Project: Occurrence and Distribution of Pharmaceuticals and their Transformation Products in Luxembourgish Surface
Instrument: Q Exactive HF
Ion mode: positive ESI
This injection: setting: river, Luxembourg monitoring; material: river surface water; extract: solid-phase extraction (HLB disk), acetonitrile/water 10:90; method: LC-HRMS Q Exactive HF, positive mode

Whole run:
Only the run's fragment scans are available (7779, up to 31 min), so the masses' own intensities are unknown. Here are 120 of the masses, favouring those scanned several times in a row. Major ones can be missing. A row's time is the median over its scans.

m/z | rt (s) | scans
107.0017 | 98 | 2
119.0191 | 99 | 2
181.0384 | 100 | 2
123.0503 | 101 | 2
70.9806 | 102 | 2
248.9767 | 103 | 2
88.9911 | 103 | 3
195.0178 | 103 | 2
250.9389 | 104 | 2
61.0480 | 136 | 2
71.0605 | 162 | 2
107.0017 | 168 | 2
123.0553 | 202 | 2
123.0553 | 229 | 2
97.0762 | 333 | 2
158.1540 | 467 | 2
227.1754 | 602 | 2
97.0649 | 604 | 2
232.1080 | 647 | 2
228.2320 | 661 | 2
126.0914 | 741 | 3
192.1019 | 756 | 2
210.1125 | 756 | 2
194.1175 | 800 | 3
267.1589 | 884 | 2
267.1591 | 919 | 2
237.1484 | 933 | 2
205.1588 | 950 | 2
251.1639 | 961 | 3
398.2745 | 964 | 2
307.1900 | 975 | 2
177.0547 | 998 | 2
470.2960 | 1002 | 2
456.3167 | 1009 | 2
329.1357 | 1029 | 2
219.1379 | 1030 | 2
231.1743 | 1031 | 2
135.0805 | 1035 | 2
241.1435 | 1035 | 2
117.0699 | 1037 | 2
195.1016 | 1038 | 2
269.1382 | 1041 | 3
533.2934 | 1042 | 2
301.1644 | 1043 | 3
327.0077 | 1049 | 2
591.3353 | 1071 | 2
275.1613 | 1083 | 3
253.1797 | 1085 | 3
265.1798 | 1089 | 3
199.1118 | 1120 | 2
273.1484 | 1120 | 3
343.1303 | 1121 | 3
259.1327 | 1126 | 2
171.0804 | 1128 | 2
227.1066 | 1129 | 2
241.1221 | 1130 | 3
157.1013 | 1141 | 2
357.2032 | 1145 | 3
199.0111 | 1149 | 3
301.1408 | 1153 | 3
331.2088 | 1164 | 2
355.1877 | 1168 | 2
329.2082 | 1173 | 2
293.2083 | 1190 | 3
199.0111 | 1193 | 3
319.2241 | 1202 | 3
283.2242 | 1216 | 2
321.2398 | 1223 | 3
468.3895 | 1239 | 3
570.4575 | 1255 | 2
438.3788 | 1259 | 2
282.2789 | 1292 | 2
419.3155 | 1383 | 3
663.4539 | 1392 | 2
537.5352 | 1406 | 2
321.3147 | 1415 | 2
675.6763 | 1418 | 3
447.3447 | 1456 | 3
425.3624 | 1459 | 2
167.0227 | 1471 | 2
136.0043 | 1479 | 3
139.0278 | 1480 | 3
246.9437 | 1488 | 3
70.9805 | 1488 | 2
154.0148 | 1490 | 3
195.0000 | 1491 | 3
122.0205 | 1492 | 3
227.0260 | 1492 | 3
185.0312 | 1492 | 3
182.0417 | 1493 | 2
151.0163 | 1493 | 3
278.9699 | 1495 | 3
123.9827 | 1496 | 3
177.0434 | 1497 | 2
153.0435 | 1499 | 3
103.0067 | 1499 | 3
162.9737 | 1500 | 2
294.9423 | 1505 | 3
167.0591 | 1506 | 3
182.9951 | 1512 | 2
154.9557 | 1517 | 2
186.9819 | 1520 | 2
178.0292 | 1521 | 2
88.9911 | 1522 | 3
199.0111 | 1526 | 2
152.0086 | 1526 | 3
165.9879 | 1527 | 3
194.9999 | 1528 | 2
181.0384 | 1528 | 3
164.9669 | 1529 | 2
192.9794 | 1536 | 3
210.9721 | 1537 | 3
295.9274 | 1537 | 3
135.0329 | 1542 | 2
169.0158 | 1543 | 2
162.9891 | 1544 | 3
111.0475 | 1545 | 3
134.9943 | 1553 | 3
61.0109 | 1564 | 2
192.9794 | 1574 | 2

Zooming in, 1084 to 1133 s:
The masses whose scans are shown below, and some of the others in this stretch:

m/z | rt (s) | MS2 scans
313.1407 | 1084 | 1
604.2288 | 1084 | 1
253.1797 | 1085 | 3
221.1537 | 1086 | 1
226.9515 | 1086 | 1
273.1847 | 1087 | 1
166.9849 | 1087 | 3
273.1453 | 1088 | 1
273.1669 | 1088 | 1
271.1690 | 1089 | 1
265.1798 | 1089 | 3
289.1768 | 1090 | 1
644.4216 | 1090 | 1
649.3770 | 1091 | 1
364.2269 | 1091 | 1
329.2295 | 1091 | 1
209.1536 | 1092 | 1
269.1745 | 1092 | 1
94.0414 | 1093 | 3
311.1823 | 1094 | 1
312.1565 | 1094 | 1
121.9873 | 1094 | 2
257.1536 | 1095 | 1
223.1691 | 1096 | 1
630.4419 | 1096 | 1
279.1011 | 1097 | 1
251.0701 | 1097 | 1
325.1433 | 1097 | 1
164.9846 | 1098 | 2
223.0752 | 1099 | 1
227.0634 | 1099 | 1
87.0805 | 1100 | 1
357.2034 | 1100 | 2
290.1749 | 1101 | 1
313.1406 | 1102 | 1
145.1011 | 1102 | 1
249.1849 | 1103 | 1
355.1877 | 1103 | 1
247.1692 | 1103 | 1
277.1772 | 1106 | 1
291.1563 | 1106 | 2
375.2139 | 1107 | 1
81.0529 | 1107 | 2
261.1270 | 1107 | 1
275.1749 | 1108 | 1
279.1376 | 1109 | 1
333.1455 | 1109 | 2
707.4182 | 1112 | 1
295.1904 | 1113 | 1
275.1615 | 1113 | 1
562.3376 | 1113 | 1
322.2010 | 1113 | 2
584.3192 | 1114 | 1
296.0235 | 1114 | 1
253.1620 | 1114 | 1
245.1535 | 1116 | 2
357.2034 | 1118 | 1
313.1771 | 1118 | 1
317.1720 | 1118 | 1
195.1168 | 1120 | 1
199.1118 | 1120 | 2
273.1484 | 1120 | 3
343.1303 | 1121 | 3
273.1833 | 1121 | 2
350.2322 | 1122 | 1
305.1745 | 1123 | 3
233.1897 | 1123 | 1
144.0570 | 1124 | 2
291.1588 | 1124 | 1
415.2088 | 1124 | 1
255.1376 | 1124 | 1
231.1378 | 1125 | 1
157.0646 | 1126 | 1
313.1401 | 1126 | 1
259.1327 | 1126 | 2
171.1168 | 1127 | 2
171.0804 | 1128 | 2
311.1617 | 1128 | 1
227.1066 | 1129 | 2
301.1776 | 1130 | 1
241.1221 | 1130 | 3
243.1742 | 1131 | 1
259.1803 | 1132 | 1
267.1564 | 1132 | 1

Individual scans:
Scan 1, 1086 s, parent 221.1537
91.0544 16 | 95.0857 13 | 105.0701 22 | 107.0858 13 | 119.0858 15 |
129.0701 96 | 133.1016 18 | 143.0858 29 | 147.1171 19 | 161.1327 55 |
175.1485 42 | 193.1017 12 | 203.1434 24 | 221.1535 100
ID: Ion formula C14H21O2+; adduct and structure open. Estimated probability 0.99.
Peak formulas, by exact mass:
m/z 91.0544 C7H7+
m/z 95.0857 C7H11+
m/z 105.0701 C8H9+
m/z 107.0858 C8H11+
m/z 119.0858 C9H11+
m/z 133.1016 C10H13+
m/z 143.0858 C11H11+
m/z 147.1171 C11H15+
m/z 161.1327 C12H17+
m/z 175.1485 C13H19+
m/z 203.1434 C14H19O+
m/z 221.1535 precursor

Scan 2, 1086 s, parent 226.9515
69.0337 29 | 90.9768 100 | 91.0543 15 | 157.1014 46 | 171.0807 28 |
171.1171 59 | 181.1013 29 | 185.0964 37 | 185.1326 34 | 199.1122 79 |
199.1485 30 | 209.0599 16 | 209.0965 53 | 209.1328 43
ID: Reads as salt cluster ion. This scan alone may not settle the call. Estimated probability 0.93.

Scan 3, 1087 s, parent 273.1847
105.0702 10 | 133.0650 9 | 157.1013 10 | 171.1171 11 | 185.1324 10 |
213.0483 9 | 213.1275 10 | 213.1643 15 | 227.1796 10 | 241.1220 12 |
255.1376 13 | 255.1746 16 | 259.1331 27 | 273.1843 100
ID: Ion formula probably C18H25O2+. Estimated probability 0.85.
Peak formulas, by exact mass:
m/z 105.0702 C8H9+
m/z 133.0650 C9H9O+
m/z 157.1013 C12H13+
m/z 171.1171 C13H15+
m/z 185.1324 C14H17+
m/z 213.1275 C15H17O+
m/z 213.1643 C16H21+
m/z 227.1796 C17H23+
m/z 255.1746 C18H23O+
m/z 273.1843 precursor

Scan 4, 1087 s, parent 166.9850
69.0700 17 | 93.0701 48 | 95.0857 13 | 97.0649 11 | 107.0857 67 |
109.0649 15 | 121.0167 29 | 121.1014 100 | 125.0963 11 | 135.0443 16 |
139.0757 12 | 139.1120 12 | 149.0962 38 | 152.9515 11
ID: Reads as inorganic or metal-containing ion. This scan alone may not settle the call. Estimated probability 0.76.

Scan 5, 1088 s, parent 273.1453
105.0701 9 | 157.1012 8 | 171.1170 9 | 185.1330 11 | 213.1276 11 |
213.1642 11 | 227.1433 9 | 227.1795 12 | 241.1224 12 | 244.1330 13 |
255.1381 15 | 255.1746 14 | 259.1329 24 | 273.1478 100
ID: Ion formula probably C15H22NaO3+. Another ion of the same compound would help confirm this. Estimated probability 0.79.
Peak formulas, by exact mass:
m/z 105.0701 C8H9+
m/z 157.1012 C12H13+
m/z 171.1170 C13H15+
m/z 185.1330 C14H17+
m/z 213.1276 C15H17O+
m/z 273.1478 precursor

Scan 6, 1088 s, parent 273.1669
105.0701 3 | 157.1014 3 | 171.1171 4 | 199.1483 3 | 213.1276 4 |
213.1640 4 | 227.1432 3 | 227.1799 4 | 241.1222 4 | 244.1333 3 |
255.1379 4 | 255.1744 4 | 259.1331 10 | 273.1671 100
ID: Ion formula probably C18H23O2+. What was isolated is the M+2 isotope of that ion. Estimated probability 0.79.

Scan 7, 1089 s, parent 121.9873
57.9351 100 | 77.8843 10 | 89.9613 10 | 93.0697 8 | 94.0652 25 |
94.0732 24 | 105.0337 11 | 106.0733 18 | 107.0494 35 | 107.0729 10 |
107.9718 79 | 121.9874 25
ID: Reads as inorganic or metal-containing ion. This scan alone may not settle the call. Estimated probability 0.78.

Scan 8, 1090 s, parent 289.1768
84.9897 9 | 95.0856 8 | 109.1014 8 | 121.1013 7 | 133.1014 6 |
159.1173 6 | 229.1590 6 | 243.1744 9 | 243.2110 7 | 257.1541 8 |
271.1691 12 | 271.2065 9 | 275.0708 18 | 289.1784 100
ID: Ion formula probably C16H26NaO3+. Possibly formed in the source. Estimated probability 0.85.
Peak formulas, by exact mass:
m/z 84.9897 CH2NaO3+
m/z 95.0856 C7H11+
m/z 109.1014 C8H13+
m/z 121.1013 C9H13+
m/z 133.1014 C10H13+
m/z 159.1173 C12H15+
m/z 229.1590 C16H21O+
m/z 289.1784 precursor

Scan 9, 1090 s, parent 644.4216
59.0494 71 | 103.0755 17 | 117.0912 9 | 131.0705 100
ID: C30H62NO13+; most likely C30H58O13 as [M+NH4]+. No structure assigned. Estimated probability 0.89.
Peak formulas, by exact mass:
m/z 59.0494 C3H7O+
m/z 103.0755 C5H11O2+
m/z 117.0912 C6H13O2+
m/z 131.0705 C6H11O3+

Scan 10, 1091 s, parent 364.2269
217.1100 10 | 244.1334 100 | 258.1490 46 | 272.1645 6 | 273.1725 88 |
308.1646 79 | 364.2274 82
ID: C24H30NO2+; most likely C24H29NO2 as [M+H]+. No structure assigned. Estimated probability 0.76.
Peak formulas, by exact mass:
m/z 244.1334 C15H18NO2+
m/z 258.1490 C16H20NO2+
m/z 272.1645 C17H22NO2+
m/z 273.1725 C17H23NO2+•
m/z 308.1646 C20H22NO2+
m/z 364.2274 precursor

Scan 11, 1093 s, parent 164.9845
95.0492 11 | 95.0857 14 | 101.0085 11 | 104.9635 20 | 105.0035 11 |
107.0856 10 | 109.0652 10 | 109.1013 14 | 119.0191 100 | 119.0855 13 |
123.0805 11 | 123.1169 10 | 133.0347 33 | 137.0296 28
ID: Precursor loses C2H4O2 to 104.9635.

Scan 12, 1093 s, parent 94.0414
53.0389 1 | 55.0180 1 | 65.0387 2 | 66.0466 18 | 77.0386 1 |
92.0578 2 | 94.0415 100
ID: Precursor loses CO to 66.0466. By mass alone: 77.0386 C6H5+, 65.0387 C5H5+, 55.0180 C3H3O+, 53.0389 C4H5+.

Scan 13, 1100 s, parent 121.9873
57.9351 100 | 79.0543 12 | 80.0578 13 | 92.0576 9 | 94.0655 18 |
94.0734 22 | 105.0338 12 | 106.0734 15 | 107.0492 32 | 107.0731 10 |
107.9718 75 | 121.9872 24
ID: Reads as inorganic or metal-containing ion. This scan alone may not settle the call. Estimated probability 0.78.

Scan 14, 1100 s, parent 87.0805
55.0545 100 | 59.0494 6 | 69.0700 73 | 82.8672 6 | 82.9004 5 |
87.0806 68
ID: C5H11O+; most likely C5H10O as [M+H]+. No structure assigned. Estimated probability 0.98. Likely class: Organooxygen compounds.
Candidates for C5H10O [M+H]+, with the chance of each:
Pentanal, CCCCC=O: 6%
2-Pentanone, CCCC(C)=O: 5%
Isovaleraldehyde, CC(C)CC=O: 5%
none of these: 84%
Peak formulas, by exact mass:
m/z 55.0545 C4H7+
m/z 59.0494 C3H7O+
m/z 69.0700 C5H9+
m/z 87.0806 precursor

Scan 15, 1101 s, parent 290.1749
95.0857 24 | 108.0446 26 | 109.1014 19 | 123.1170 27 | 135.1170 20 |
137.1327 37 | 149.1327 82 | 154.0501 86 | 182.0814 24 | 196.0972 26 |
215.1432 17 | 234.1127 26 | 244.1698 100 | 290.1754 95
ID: Ion formula C17H24NO3+; adduct and structure open. Estimated probability 1.00.
Peak formulas, by exact mass:
m/z 95.0857 C7H11+
m/z 108.0446 C6H6NO+
m/z 109.1014 C8H13+
m/z 123.1170 C9H15+
m/z 135.1170 C10H15+
m/z 137.1327 C10H17+
m/z 149.1327 C11H17+
m/z 154.0501 C7H8NO3+
m/z 182.0814 C9H12NO3+
m/z 196.0972 C10H14NO3+
m/z 215.1432 C15H19O+
m/z 234.1127 C13H16NO3+
m/z 244.1698 C16H22NO+
m/z 290.1754 precursor

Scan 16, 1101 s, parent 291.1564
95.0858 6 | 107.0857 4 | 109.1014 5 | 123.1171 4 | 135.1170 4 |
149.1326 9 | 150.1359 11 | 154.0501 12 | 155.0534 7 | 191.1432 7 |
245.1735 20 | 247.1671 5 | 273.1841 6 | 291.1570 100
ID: Ion formula C15H24NaO4+; adduct and structure open. This scan alone may not settle the call.

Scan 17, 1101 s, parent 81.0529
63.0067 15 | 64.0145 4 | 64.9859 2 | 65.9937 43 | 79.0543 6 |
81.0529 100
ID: Ion formula probably C5H6N+. What was isolated is the M+1 isotope of that ion.

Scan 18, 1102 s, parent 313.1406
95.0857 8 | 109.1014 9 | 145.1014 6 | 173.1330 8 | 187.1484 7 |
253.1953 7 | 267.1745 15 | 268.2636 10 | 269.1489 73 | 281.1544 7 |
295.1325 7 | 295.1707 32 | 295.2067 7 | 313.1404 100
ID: Ion formula probably C17H22NaO4+.

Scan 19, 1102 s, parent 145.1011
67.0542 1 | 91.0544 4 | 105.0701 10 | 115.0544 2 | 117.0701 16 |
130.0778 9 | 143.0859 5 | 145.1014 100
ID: Ion formula C11H13+; adduct and structure open. Estimated probability 1.00.
Peak formulas, by exact mass:
m/z 67.0542 C5H7+
m/z 91.0544 C7H7+
m/z 105.0701 C8H9+
m/z 115.0544 C9H7+
m/z 117.0701 C9H9+
m/z 130.0778 C10H10+•
m/z 145.1014 precursor

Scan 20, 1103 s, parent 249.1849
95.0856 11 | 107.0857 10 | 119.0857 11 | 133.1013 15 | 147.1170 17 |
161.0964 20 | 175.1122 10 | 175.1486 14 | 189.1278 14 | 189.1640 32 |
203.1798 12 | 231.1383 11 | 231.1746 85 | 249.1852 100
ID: Ion formula C16H25O2+; adduct and structure open. Estimated probability 1.00.
Peak formulas, by exact mass:
m/z 95.0856 C7H11+
m/z 107.0857 C8H11+
m/z 119.0857 C9H11+
m/z 133.1013 C10H13+
m/z 147.1170 C11H15+
m/z 161.0964 C11H13O+
m/z 175.1122 C12H15O+
m/z 175.1486 C13H19+
m/z 189.1278 C13H17O+
m/z 189.1640 C14H21+
m/z 203.1798 C15H23+
m/z 231.1746 C16H23O+
m/z 249.1852 precursor

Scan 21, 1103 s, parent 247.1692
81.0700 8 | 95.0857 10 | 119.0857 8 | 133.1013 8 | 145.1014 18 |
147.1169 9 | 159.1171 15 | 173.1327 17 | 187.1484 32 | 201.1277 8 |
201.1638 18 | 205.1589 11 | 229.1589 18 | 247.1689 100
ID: Ion formula C16H23O2+; adduct and structure open. Estimated probability 0.99.
Peak formulas, by exact mass:
m/z 81.0700 C6H9+
m/z 95.0857 C7H11+
m/z 119.0857 C9H11+
m/z 133.1013 C10H13+
m/z 145.1014 C11H13+
m/z 147.1169 C11H15+
m/z 159.1171 C12H15+
m/z 173.1327 C13H17+
m/z 187.1484 C14H19+
m/z 201.1277 C14H17O+
m/z 201.1638 C15H21+
m/z 205.1589 C14H21O+
m/z 229.1589 C16H21O+
m/z 247.1689 precursor

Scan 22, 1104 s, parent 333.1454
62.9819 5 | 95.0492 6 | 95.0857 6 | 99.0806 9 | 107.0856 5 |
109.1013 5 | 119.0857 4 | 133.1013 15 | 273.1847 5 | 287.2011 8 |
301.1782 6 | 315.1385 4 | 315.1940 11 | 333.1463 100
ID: Ion formula C20H22NaO3+; adduct and structure open. Another ion of the same compound would help confirm this. Estimated probability 0.93.
Peak formulas, by exact mass:
m/z 95.0492 C6H7O+
m/z 95.0857 C7H11+
m/z 99.0806 C6H11O+
m/z 107.0856 C8H11+
m/z 109.1013 C8H13+
m/z 119.0857 C9H11+
m/z 133.1013 C10H13+
m/z 333.1463 precursor

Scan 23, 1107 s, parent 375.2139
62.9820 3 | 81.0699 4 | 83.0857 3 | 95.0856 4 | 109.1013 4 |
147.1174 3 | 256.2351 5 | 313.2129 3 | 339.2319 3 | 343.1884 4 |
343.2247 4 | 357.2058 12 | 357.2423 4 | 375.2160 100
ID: C20H32NaO5+; most likely C20H32O5 as [M+Na]+. No structure assigned. Estimated probability 0.95.
Peak formulas, by exact mass:
m/z 81.0699 C6H9+
m/z 83.0857 C6H11+
m/z 95.0856 C7H11+
m/z 109.1013 C8H13+
m/z 147.1174 C11H15+
m/z 313.2129 C19H30NaO2+
m/z 343.1884 C19H28NaO4+
m/z 357.2058 C20H30NaO4+
m/z 375.2160 precursor

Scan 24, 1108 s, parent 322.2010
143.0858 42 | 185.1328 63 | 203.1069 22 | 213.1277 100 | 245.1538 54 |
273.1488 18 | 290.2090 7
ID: C18H28NO4+; most likely C18H24O4 as [M+NH4]+. No structure assigned. Estimated probability 0.99.
Peak formulas, by exact mass:
m/z 143.0858 C11H11+
m/z 185.1328 C14H17+
m/z 203.1069 C13H15O2+
m/z 213.1277 C15H17O+
m/z 245.1538 C16H21O2+
m/z 273.1488 C17H21O3+

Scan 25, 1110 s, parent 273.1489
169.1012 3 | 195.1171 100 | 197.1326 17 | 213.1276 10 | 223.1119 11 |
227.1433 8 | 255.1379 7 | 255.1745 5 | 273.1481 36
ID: Ion formula C17H21O3+; adduct and structure open. Estimated probability 1.00.
Peak formulas, by exact mass:
m/z 195.1171 C15H15+
m/z 197.1326 C15H17+
m/z 213.1276 C15H17O+
m/z 223.1119 C16H15O+
m/z 227.1433 C16H19O+
m/z 255.1379 C17H19O2+
m/z 273.1481 precursor

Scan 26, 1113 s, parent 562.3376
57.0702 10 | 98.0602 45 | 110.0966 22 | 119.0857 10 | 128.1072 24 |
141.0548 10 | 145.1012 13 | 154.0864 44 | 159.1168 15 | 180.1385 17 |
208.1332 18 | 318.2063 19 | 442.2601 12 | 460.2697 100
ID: [M+H]+ of C31H47NO8; a weak lead is CCCC(=O)OC(C)C=CC(=O)NC1CC(C)C(CC=C(C)C=CC2CC3(CO3)CC(CC(=O)OC)O2)OC1C or something close to it. Estimated probability 0.50.
Peak formulas, by exact mass:
m/z 57.0702 C4H9+
m/z 98.0602 C5H8NO+
m/z 110.0966 C7H12N+
m/z 119.0857 C9H11+
m/z 128.1072 C7H14NO+
m/z 141.0548 C7H9O3+
m/z 145.1012 C11H13+
m/z 154.0864 C8H12NO2+
m/z 159.1168 C12H15+
m/z 180.1385 C11H18NO+
m/z 208.1332 C12H18NO2+
m/z 318.2063 C19H28NO3+
m/z 442.2601 C26H36NO5+
m/z 460.2697 C26H38NO6+

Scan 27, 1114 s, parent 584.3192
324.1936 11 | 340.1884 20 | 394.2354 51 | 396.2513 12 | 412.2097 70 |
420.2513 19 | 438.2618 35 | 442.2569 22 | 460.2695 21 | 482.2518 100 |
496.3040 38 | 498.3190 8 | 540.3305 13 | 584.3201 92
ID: Comes out with scan 26, and the two masses fit one molecule, C31H47NO8, as [M+H]+ there and [M+Na]+ here. So this ion is probably C31H47NNaO8+.
Peak formulas, by exact mass:
m/z 324.1936 C19H27NNaO2+
m/z 340.1884 C19H27NNaO3+
m/z 394.2354 C23H33NNaO3+
m/z 396.2513 C23H35NNaO3+
m/z 412.2097 C22H31NNaO5+
m/z 420.2513 C25H35NNaO3+
m/z 438.2618 C25H37NNaO4+
m/z 442.2569 C24H37NNaO5+
m/z 482.2518 C26H37NNaO6+
m/z 498.3190 C28H45NNaO5+
m/z 540.3305 C30H47NNaO6+
m/z 584.3201 precursor

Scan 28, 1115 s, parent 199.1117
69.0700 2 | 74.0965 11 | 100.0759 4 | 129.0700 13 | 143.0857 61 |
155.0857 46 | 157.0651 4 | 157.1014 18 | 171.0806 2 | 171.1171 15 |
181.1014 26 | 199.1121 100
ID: Ion formula C14H15O+; adduct and structure open. Estimated probability 1.00.
Peak formulas, by exact mass:
m/z 129.0700 C10H9+
m/z 143.0857 C11H11+
m/z 155.0857 C12H11+
m/z 157.0651 C11H9O+
m/z 157.1014 C12H13+
m/z 171.1171 C13H15+
m/z 181.1014 C14H13+
m/z 199.1121 precursor

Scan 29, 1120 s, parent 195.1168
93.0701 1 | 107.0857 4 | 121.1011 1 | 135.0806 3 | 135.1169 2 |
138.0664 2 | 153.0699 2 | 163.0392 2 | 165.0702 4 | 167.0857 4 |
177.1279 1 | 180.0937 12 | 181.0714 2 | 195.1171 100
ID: Ion formula C15H15+; adduct and structure open. Estimated probability 0.95.
Peak formulas, by exact mass:
m/z 93.0701 C7H9+
m/z 107.0857 C8H11+
m/z 153.0699 C12H9+
m/z 165.0702 C13H9+
m/z 167.0857 C13H11+
m/z 180.0937 C14H12+•
m/z 195.1171 precursor

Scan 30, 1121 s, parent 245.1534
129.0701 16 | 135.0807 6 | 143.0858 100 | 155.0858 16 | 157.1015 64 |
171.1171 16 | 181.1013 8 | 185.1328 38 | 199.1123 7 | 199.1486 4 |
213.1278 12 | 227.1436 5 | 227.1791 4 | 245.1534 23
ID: Ion formula C16H21O2+; adduct and structure open. Estimated probability 0.99.
Peak formulas, by exact mass:
m/z 129.0701 C10H9+
m/z 135.0807 C9H11O+
m/z 143.0858 C11H11+
m/z 155.0858 C12H11+
m/z 157.1015 C12H13+
m/z 171.1171 C13H15+
m/z 181.1013 C14H13+
m/z 185.1328 C14H17+
m/z 199.1123 C14H15O+
m/z 213.1278 C15H17O+
m/z 227.1436 C16H19O+
m/z 245.1534 precursor

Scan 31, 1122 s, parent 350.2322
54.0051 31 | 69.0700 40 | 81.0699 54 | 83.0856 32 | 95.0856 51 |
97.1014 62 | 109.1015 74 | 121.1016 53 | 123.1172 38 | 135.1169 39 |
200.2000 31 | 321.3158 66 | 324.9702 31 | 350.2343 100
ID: Ion formula C20H32NO4+; adduct and structure open. Estimated probability 0.92.
Peak formulas, by exact mass:
m/z 69.0700 C5H9+
m/z 81.0699 C6H9+
m/z 83.0856 C6H11+
m/z 95.0856 C7H11+
m/z 97.1014 C7H13+
m/z 109.1015 C8H13+
m/z 121.1016 C9H13+
m/z 123.1172 C9H15+
m/z 135.1169 C10H15+
m/z 350.2343 precursor

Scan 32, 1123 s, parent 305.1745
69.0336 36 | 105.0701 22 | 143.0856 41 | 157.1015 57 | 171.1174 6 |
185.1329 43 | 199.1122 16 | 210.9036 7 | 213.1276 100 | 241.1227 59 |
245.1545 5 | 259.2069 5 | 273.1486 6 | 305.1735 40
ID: Ion formula C18H25O4+; adduct and structure open. Estimated probability 0.99.
Peak formulas, by exact mass:
m/z 69.0336 C4H5O+
m/z 105.0701 C8H9+
m/z 143.0856 C11H11+
m/z 157.1015 C12H13+
m/z 171.1174 C13H15+
m/z 185.1329 C14H17+
m/z 199.1122 C14H15O+
m/z 213.1276 C15H17O+
m/z 241.1227 C16H17O2+
m/z 245.1545 C16H21O2+
m/z 273.1486 C17H21O3+
m/z 305.1735 precursor

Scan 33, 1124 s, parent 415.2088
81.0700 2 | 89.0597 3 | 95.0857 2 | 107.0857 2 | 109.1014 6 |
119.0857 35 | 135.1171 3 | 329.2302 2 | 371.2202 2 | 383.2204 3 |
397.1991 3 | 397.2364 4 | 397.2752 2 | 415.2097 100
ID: C22H32NaO6+; most likely C22H32O6 as [M+Na]+. No structure assigned. Estimated probability 0.96.
Candidates for C22H32O6 [M+Na]+, with the chance of each:
Epoxyphomalin C, C=C1C(O)C(O)C2(CC3C(C)=CCC4C(C)(C(=O)O)CCCC34C)OC2C1O: 22%
11-Hydroperoxy-H4-neuroprostane, CCC=CCC=CCC=CCC(C=CC1C2CC(OO2)C1CCC(=O)O)OO: 12%
10-hydroperoxy-h4-neuroprostane, CCC=CCC1C2CC(OO2)C1C=CC(CC=CCC=CCCC(=O)O)OO: 12%
CCC=CCC=CCC=CC=CC1CC(C(CC=CCCC(=O)O)OO)OO1: 9%
CCC=CCC=CCC(C=CC1C2CC(OO2)C1CC=CCCC(=O)O)OO: 4%
none of these: 41%
Peak formulas, by exact mass:
m/z 81.0700 C6H9+
m/z 95.0857 C7H11+
m/z 107.0857 C8H11+
m/z 109.1014 C8H13+
m/z 119.0857 C9H11+
m/z 135.1171 C10H15+
m/z 371.2202 C21H32NaO4+
m/z 397.1991 C22H30NaO5+
m/z 415.2097 precursor

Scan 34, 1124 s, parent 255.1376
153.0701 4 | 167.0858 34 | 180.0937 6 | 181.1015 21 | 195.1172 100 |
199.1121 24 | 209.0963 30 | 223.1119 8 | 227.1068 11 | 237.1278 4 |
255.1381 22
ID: Ion formula C17H19O2+; adduct and structure open. Estimated probability 0.99.
Peak formulas, by exact mass:
m/z 167.0858 C13H11+
m/z 181.1015 C14H13+
m/z 195.1172 C15H15+
m/z 199.1121 C14H15O+
m/z 209.0963 C15H13O+
m/z 223.1119 C16H15O+
m/z 227.1068 C15H15O2+
m/z 237.1278 C17H17O+
m/z 255.1381 precursor

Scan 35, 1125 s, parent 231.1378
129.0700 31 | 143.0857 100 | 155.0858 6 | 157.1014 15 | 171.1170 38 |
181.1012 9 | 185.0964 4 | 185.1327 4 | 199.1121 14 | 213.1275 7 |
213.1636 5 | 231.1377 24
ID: Ion formula C15H19O2+; adduct and structure open. Estimated probability 0.99.
Peak formulas, by exact mass:
m/z 129.0700 C10H9+
m/z 143.0857 C11H11+
m/z 155.0858 C12H11+
m/z 157.1014 C12H13+
m/z 171.1170 C13H15+
m/z 181.1012 C14H13+
m/z 185.1327 C14H17+
m/z 199.1121 C14H15O+
m/z 213.1275 C15H17O+
m/z 231.1377 precursor

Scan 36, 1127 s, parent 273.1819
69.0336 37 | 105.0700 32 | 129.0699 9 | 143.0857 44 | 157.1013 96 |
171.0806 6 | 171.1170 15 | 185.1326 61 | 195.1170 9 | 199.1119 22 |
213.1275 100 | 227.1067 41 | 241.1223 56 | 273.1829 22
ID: Ion formula probably C16H26NaO2+. Another ion of the same compound would help confirm this. Much of the strong signal is not assigned to this ion.

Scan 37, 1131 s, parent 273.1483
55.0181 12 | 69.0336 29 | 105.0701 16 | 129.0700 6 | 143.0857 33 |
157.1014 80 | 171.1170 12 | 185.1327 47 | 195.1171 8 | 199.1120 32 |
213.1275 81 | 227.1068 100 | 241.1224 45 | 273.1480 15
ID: Ion formula C17H21O3+; adduct and structure open. Estimated probability 0.99.
Peak formulas, by exact mass:
m/z 55.0181 C3H3O+
m/z 69.0336 C4H5O+
m/z 105.0701 C8H9+
m/z 129.0700 C10H9+
m/z 143.0857 C11H11+
m/z 157.1014 C12H13+
m/z 171.1170 C13H15+
m/z 185.1327 C14H17+
m/z 195.1171 C15H15+
m/z 199.1120 C14H15O+
m/z 213.1275 C15H17O+
m/z 227.1068 C15H15O2+
m/z 241.1224 C16H17O2+
m/z 273.1480 precursor

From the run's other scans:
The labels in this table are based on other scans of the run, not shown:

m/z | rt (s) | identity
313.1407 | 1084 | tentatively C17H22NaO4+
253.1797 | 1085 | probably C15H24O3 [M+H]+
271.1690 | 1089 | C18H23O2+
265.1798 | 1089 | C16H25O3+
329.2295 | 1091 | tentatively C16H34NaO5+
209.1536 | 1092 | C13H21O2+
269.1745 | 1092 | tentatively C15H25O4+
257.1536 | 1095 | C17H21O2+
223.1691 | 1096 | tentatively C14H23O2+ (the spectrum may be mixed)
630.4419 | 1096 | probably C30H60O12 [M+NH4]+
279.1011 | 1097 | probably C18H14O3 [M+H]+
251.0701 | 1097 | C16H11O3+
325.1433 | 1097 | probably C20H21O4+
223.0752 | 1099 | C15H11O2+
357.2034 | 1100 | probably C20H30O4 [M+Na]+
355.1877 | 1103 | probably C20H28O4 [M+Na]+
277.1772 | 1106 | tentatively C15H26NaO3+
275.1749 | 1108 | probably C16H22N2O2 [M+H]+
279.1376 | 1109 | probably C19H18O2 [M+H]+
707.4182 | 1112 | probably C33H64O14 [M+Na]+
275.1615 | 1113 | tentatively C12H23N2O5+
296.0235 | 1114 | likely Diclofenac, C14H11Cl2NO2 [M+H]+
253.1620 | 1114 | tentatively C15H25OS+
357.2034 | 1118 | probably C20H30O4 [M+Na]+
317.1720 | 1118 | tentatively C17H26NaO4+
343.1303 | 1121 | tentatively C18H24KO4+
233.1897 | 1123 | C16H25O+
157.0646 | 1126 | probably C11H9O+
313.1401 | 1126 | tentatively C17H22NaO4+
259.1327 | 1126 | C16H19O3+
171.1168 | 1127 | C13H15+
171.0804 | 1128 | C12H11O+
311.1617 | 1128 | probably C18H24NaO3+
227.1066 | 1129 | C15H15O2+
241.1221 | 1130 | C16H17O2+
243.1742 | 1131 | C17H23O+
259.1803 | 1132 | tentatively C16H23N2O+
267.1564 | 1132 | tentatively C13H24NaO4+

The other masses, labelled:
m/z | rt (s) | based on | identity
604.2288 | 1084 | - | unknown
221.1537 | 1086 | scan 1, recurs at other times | C14H21O2+ (perhaps background, or a peak's tail)
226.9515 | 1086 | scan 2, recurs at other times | probably a salt cluster ion (perhaps background, or a peak's tail)
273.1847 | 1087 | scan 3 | tentatively C18H25O2+
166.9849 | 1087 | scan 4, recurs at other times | probably an inorganic or metal-containing ion (perhaps background, or a peak's tail)
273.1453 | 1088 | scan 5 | tentatively C15H22NaO3+
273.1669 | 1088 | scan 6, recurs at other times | perhaps an isotope peak of C18H23O2+ (perhaps background, or a peak's tail)
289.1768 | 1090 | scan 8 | tentatively C16H26NaO3+
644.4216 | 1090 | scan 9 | probably C30H58O13 [M+NH4]+
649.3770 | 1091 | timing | probably [M+Na]+ of the molecule that gives 644.4216 (C30H58O13)
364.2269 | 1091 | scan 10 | probably C24H29NO2 [M+H]+
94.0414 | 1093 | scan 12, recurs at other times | unknown (perhaps background, or a peak's tail)
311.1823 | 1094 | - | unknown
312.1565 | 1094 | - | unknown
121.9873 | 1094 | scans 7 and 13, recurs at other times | probably an inorganic or metal-containing ion (perhaps background, or a peak's tail)
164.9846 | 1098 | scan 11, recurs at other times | unknown (perhaps background, or a peak's tail)
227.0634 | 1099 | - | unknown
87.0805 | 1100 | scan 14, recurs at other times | probably C5H10O [M+H]+ (perhaps background, or a peak's tail)
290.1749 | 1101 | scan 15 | C17H24NO3+
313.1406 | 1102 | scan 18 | tentatively C17H22NaO4+
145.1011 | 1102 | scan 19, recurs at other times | C11H13+ (perhaps background, or a peak's tail)
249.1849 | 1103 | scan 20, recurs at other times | C16H25O2+ (perhaps background, or a peak's tail)
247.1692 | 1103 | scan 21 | C16H23O2+
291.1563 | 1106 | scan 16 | probably C15H24NaO4+
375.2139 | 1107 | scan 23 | probably C20H32O5 [M+Na]+
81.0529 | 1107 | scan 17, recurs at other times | perhaps an isotope peak of C5H6N+ (perhaps background, or a peak's tail)
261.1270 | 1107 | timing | probably [M+H-H2O]+ of the molecule that gives 279.1376 (C19H18O2)
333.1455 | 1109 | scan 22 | probably C20H22NaO3+
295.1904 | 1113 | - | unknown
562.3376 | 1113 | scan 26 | tentatively CCCC(=O)OC(C)C=CC(=O)NC1CC(C)C(CC=C(C)C=CC2CC3(CO3)CC(CC(=O)OC)O2)OC1C or an isomer, C31H47NO8 [M+H]+
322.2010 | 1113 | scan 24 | probably C18H24O4 [M+NH4]+
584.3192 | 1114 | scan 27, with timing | probably [M+Na]+ of the molecule that gives 562.3376 (C31H47NO8)
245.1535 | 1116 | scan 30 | C16H21O2+
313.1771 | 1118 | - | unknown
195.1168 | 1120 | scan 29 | C15H15+
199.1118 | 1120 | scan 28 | C14H15O+
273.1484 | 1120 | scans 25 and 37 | C17H21O3+
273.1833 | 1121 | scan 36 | tentatively C16H26NaO2+ (the spectrum may be mixed)
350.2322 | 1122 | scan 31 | C20H32NO4+
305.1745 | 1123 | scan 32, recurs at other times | C18H25O4+ (perhaps background, or a peak's tail)
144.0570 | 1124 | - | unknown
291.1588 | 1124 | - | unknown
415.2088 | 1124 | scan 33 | probably C22H32O6 [M+Na]+
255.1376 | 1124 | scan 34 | C17H19O2+
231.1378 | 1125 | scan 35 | C15H19O2+
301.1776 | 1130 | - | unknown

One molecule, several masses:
- At 1090 s, 2 masses probably come from one molecule, C30H58O13: 644.4216 [M+NH4]+ and 649.3770 [M+Na]+.
- At 1109 s, 2 masses probably come from one molecule, C19H18O2: 279.1376 [M+H]+ and 261.1270 [M+H-H2O]+.
- At 1113 s, 2 masses probably come from one molecule, tentatively CCCC(=O)OC(C)C=CC(=O)NC1CC(C)C(CC=C(C)C=CC2CC3(CO3)CC(CC(=O)OC)O2)OC1C or an isomer (C31H47NO8): 562.3376 [M+H]+ and 584.3192 [M+Na]+.